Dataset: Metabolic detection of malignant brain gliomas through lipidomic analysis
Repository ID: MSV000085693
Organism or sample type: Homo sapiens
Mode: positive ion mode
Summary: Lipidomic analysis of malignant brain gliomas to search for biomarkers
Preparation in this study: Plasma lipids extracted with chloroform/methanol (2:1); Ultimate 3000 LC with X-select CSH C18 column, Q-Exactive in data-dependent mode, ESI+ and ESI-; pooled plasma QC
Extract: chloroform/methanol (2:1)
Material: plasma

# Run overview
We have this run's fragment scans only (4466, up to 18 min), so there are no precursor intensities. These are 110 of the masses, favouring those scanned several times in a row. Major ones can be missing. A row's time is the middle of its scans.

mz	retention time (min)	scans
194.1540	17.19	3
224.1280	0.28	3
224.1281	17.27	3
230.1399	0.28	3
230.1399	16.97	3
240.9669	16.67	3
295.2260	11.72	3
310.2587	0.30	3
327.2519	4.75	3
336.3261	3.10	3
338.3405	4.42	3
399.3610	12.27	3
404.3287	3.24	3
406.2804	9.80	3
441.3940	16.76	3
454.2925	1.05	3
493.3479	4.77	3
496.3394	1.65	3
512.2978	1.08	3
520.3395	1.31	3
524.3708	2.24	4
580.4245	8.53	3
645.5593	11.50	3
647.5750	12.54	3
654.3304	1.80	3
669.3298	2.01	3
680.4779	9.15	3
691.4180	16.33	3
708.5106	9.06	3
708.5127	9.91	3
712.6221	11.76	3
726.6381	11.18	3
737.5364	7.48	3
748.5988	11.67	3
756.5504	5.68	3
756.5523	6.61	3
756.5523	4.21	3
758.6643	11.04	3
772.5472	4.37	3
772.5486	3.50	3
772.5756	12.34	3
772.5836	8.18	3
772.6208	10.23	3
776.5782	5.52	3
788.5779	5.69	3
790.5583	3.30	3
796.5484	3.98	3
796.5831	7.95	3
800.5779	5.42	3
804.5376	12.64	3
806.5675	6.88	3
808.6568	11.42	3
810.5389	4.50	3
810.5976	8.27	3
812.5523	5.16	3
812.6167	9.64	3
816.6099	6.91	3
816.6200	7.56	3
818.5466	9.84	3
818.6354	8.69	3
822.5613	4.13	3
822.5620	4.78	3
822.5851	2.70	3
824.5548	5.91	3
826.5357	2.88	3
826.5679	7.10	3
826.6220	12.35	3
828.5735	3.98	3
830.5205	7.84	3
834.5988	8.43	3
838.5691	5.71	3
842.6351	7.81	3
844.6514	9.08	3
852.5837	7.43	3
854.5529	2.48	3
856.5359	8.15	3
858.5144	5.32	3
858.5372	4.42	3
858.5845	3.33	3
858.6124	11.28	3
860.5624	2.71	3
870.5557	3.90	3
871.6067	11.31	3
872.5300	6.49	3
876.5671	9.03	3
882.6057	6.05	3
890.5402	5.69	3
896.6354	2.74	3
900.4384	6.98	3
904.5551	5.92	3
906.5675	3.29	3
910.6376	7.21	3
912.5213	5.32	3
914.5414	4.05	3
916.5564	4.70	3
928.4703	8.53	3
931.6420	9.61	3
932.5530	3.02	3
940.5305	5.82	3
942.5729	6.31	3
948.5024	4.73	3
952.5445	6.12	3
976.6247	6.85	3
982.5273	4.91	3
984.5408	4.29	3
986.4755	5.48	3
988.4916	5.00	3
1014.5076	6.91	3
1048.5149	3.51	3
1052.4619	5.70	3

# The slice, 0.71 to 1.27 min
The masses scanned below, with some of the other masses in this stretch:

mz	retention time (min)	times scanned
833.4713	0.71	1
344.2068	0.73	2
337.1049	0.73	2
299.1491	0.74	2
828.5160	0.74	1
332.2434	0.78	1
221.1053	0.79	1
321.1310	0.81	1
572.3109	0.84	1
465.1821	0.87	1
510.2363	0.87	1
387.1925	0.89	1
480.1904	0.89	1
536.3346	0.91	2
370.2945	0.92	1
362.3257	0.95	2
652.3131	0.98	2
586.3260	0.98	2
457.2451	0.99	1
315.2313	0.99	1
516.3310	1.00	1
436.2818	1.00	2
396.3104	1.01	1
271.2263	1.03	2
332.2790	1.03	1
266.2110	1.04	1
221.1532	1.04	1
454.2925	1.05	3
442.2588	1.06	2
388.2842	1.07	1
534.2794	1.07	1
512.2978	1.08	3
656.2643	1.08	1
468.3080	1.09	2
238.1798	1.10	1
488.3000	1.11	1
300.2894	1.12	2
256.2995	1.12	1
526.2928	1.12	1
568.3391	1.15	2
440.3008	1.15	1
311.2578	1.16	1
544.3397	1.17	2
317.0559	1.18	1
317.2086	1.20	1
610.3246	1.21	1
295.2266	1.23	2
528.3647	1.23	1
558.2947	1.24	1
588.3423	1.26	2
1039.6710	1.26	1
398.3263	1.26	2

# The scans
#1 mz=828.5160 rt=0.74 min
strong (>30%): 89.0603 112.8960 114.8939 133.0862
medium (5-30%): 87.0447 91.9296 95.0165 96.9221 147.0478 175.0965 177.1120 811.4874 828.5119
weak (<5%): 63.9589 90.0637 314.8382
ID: Tentatively OCCOCCOCCOCCOCCOCCOCCOCCOCCOCCOCCOCCOCCOCCOCCOCCOCCOCCO (C36H74O19, [M+NH4]+).
Candidates for C36H74O19 [M+NH4]+, with the chance of each: 0.59 OCCOCCOCCOCCOCCOCCOCCOCCOCCOCCOCCOCCOCCOCCOCCOCCOCCOCCO; 0.41 something else

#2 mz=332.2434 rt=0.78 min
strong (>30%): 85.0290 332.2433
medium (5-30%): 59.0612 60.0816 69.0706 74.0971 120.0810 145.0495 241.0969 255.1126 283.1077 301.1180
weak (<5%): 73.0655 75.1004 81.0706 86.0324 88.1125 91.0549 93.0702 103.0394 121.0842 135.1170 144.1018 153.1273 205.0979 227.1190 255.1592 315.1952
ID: acylcarnitine; CAR 10:0;O; C17H33NO5; [M+H]+.

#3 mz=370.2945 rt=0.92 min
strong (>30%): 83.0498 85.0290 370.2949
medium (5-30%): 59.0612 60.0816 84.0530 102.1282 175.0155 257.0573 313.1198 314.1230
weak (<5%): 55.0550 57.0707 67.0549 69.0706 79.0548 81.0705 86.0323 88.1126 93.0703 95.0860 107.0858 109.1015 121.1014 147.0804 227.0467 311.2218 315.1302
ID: CAR 14:1, C21H39NO4, [M+H]+; acylcarnitine by its class-specific fragments.

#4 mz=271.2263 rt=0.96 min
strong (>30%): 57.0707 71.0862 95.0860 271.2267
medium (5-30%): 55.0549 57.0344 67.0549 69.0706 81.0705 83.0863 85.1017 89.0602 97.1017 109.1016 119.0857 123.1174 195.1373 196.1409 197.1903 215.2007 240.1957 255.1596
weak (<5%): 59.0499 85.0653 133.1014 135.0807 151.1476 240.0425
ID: The ion is C16H31O3+. Class: Glycerolipids.

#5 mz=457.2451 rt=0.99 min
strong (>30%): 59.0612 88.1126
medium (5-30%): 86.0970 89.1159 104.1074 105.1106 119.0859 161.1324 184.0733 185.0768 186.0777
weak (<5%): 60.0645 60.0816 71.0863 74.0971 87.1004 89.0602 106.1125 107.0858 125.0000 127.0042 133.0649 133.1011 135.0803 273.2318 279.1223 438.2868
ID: Fragments with one fitting formula: 119.0859 C9H11+, 104.1074 C5H14NO+, 88.1126 C5H14N+, 86.0970 C5H12N+, 59.0612 C2H7N2+. Commonly read as 104.1074 (choline), though other structures fit. Candidate ion formulas, none certain: C22H38N2O6P+ 0.22.

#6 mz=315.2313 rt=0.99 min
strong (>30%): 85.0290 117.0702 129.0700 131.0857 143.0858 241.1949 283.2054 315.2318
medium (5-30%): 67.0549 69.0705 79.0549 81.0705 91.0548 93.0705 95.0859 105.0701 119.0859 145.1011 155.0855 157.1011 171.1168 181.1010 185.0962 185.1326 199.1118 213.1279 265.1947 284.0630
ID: The ion is C21H31O2+.

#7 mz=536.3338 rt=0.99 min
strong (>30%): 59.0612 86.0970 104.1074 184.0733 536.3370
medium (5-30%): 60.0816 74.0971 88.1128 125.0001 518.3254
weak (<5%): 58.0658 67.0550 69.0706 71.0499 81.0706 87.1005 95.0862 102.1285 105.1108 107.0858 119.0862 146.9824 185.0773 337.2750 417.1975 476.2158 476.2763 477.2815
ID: A weak lead: LPC 18:2;O, C26H50NO8P, [M+H]+. This scan alone may not settle the call.

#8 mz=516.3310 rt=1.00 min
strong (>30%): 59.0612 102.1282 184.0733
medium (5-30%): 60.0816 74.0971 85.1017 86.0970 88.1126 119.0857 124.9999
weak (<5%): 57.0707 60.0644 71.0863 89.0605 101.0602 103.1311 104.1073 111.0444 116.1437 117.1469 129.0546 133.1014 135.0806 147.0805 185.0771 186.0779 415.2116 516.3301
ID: Fragments with one fitting formula: 119.0857 C9H11+, 102.1282 C6H16N+, 88.1126 C5H14N+, 86.0970 C5H12N+, 59.0612 C2H7N2+.

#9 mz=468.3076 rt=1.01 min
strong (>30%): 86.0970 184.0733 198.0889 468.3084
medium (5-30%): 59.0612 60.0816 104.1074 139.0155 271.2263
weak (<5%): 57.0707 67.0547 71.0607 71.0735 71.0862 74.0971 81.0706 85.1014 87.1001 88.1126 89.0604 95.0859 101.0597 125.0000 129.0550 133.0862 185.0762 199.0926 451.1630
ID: Fragments are those of a lysophosphatidylcholine. Mass fits LPC 14:0, C22H46NO7P, as [M+H]+. The spectrum gives chain length, not branching or attachment site.

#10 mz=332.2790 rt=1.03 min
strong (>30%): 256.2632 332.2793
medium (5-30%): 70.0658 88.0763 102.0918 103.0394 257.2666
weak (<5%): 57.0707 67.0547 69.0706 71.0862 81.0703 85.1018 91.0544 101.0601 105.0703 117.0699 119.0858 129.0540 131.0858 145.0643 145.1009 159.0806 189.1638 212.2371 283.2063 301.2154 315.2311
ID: Best ion formula, uncertain: C18H38NO4+.

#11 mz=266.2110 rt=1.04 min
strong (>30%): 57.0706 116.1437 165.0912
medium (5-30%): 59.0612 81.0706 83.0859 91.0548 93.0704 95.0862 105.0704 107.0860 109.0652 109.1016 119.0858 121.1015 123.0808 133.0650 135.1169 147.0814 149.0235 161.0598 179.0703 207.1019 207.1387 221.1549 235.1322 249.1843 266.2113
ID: The ion is C16H28NO2+.

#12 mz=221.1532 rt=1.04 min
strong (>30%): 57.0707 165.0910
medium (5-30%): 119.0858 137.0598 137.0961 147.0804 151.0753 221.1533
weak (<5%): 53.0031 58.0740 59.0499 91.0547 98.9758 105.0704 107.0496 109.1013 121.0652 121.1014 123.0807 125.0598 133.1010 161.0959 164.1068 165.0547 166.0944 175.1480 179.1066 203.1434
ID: The ion is C14H21O2+.

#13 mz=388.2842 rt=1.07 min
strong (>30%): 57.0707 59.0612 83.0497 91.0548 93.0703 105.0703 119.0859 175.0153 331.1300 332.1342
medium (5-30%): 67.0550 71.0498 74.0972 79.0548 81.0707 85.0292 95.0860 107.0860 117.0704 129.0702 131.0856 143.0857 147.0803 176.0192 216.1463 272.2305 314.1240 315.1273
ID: Fragments with one fitting formula: 105.0703 C8H9+, 93.0703 C7H9+, 91.0548 C7H7+, 59.0612 C2H7N2+, 57.0707 C4H9+. Commonly read as 91.0548 (benzyl or tropylium), though other structures fit.

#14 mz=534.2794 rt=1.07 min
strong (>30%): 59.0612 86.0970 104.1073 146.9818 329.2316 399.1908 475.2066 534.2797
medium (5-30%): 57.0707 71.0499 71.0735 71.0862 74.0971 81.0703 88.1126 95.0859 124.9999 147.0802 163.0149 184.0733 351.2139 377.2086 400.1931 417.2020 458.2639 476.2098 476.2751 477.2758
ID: Losses from the precursor: C3H9N to 475.2066. A weak lead: PC 15:0;O, C23H46NO9P, [M+Na]+.

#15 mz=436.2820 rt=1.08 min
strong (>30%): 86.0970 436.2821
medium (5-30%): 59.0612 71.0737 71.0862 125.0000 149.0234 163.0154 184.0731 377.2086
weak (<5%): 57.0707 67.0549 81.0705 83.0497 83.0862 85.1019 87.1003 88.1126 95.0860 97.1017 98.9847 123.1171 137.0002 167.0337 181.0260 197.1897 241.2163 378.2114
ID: Losses from the precursor: C3H9N to 377.2086. Best ion formula, uncertain: C21H43NO6P+. This ion alone may not settle the call.

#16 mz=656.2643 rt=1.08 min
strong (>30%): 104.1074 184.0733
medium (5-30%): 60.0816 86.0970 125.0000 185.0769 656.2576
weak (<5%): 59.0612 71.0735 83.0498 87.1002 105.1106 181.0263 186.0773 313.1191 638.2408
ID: Fragments with one fitting formula: 104.1074 C5H14NO+, 86.0970 C5H12N+, 60.0816 C3H10N+. Commonly read as 104.1074 (choline), though other structures fit.

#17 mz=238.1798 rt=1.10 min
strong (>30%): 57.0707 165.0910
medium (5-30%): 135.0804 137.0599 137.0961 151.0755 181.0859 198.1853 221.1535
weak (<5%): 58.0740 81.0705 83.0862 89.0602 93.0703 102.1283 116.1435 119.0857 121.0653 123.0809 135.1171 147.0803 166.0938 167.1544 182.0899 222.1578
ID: The ion is C14H24NO2+.

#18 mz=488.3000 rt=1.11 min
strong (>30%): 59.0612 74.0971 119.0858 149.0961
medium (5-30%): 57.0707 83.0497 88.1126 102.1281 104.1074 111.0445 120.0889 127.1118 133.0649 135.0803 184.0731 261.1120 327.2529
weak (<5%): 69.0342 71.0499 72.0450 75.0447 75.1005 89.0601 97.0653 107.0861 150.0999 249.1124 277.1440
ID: Fragments with one fitting formula: 119.0858 C9H11+, 104.1074 C5H14NO+, 88.1126 C5H14N+, 74.0971 C4H12N+, 59.0612 C2H7N2+.

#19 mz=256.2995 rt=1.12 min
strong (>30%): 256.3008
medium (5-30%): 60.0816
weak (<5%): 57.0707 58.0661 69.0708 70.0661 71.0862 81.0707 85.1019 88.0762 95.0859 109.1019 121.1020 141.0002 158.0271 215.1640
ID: The ion is C17H38N+. Class: Organonitrogen compounds.

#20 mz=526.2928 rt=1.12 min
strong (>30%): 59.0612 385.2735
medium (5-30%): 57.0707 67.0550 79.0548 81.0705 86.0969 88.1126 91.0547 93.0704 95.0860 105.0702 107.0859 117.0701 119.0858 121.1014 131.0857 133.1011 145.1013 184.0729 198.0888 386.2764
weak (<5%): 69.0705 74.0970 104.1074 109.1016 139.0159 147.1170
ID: Losses from the precursor: C2H8NO4P to 385.2735. The ion is C27H45NO7P+. Class: Glycerophospholipids.

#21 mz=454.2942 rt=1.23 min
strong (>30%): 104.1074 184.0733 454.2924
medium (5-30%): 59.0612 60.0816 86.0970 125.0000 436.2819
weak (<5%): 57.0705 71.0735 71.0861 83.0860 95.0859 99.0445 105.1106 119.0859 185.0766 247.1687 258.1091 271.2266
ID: [M+H]+ of LPC 13:0, C21H44NO7P (rule-based lipid annotation). The spectrum gives chain length, not branching or attachment site.

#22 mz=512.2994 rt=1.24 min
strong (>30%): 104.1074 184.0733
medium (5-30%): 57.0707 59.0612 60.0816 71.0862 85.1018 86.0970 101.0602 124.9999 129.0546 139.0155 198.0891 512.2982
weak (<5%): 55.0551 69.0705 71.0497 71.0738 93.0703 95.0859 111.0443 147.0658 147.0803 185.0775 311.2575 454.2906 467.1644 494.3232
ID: Elutes with scan 14, and the two masses fit one molecule, C23H46NO9P, as [M+Na]+ there and [M+H]+ here. A weak lead: PC 15:0;O, C23H46NO9P, [M+H]+.

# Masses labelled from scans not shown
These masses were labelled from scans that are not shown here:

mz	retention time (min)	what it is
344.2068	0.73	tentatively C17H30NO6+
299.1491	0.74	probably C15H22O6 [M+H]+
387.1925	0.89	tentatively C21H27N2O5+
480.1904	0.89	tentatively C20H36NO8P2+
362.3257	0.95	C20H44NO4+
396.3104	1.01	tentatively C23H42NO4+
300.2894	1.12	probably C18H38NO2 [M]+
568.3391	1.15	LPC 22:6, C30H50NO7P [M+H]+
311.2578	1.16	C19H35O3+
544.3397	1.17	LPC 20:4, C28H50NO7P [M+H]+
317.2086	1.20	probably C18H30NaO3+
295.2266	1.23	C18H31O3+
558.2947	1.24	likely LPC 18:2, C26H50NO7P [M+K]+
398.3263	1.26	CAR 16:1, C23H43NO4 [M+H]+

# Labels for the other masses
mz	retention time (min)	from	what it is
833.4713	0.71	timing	probably [M+Na]+ of the molecule that gives 828.5160 (C36H74O19), usually a lab contaminant
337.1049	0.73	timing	probably [M+K]+ of the molecule that gives 299.1491 (C15H22O6)
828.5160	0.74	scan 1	tentatively OCCOCCOCCOCCOCCOCCOCCOCCOCCOCCOCCOCCOCCOCCOCCOCCOCCOCCO, C36H74O19 [M+NH4]+, usually a lab contaminant
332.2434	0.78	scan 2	CAR 10:0;O, C17H33NO5 [M+H]+
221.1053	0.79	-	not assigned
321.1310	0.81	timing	probably [M+Na]+ of the molecule that gives 299.1491 (C15H22O6)
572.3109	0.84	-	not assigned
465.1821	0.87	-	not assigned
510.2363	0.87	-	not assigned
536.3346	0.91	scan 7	tentatively LPC 18:2;O, C26H50NO8P [M+H]+
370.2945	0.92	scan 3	CAR 14:1, C21H39NO4 [M+H]+
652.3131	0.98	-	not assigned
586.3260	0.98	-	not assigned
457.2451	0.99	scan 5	not assigned
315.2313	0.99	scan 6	C21H31O2+
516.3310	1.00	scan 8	not assigned
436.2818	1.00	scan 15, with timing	probably [M+H-H2O]+ of the molecule that gives 454.2925 (LPC 13:0)
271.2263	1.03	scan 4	C16H31O3+
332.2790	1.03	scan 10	tentatively C18H38NO4+
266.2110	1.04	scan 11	C16H28NO2+
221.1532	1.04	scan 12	C14H21O2+
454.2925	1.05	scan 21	LPC 13:0, C21H44NO7P [M+H]+
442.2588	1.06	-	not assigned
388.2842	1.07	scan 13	not assigned
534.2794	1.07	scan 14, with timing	probably [M+Na]+ of the molecule that gives 512.2978 (tentatively PC 15:0;O)
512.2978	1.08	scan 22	tentatively PC 15:0;O, C23H46NO9P [M+H]+
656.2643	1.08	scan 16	not assigned
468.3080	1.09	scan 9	LPC 14:0, C22H46NO7P [M+H]+
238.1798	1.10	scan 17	C14H24NO2+
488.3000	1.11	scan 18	not assigned
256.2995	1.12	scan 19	C17H38N+
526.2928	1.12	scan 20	C27H45NO7P+
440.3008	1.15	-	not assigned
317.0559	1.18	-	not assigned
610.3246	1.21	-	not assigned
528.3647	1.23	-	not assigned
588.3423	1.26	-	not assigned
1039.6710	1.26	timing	probably [2M+H]+ of the molecule that gives 558.2947 (likely LPC 18:2)

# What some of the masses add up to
- At 0.74 min, 3 masses probably come from one molecule, C15H22O6: 299.1491 [M+H]+, 321.1310 [M+Na]+ and 337.1049 [M+K]+.
- At 0.74 min, 2 masses probably come from one molecule, tentatively OCCOCCOCCOCCOCCOCCOCCOCCOCCOCCOCCOCCOCCOCCOCCOCCOCCOCCO (C36H74O19), usually a lab contaminant: 828.5160 [M+NH4]+ and 833.4713 [M+Na]+.
- At 1.05 min, 2 masses probably come from one molecule, LPC 13:0 (C21H44NO7P): 454.2925 [M+H]+ and 436.2818 [M+H-H2O]+.
- At 1.08 min, 2 masses probably come from one molecule, tentatively PC 15:0;O (C23H46NO9P): 512.2978 [M+H]+ and 534.2794 [M+Na]+.
- At 1.24 min, 2 masses probably come from one molecule, likely LPC 18:2 (C26H50NO7P): 558.2947 [M+K]+ and 1039.6710 [2M+H]+.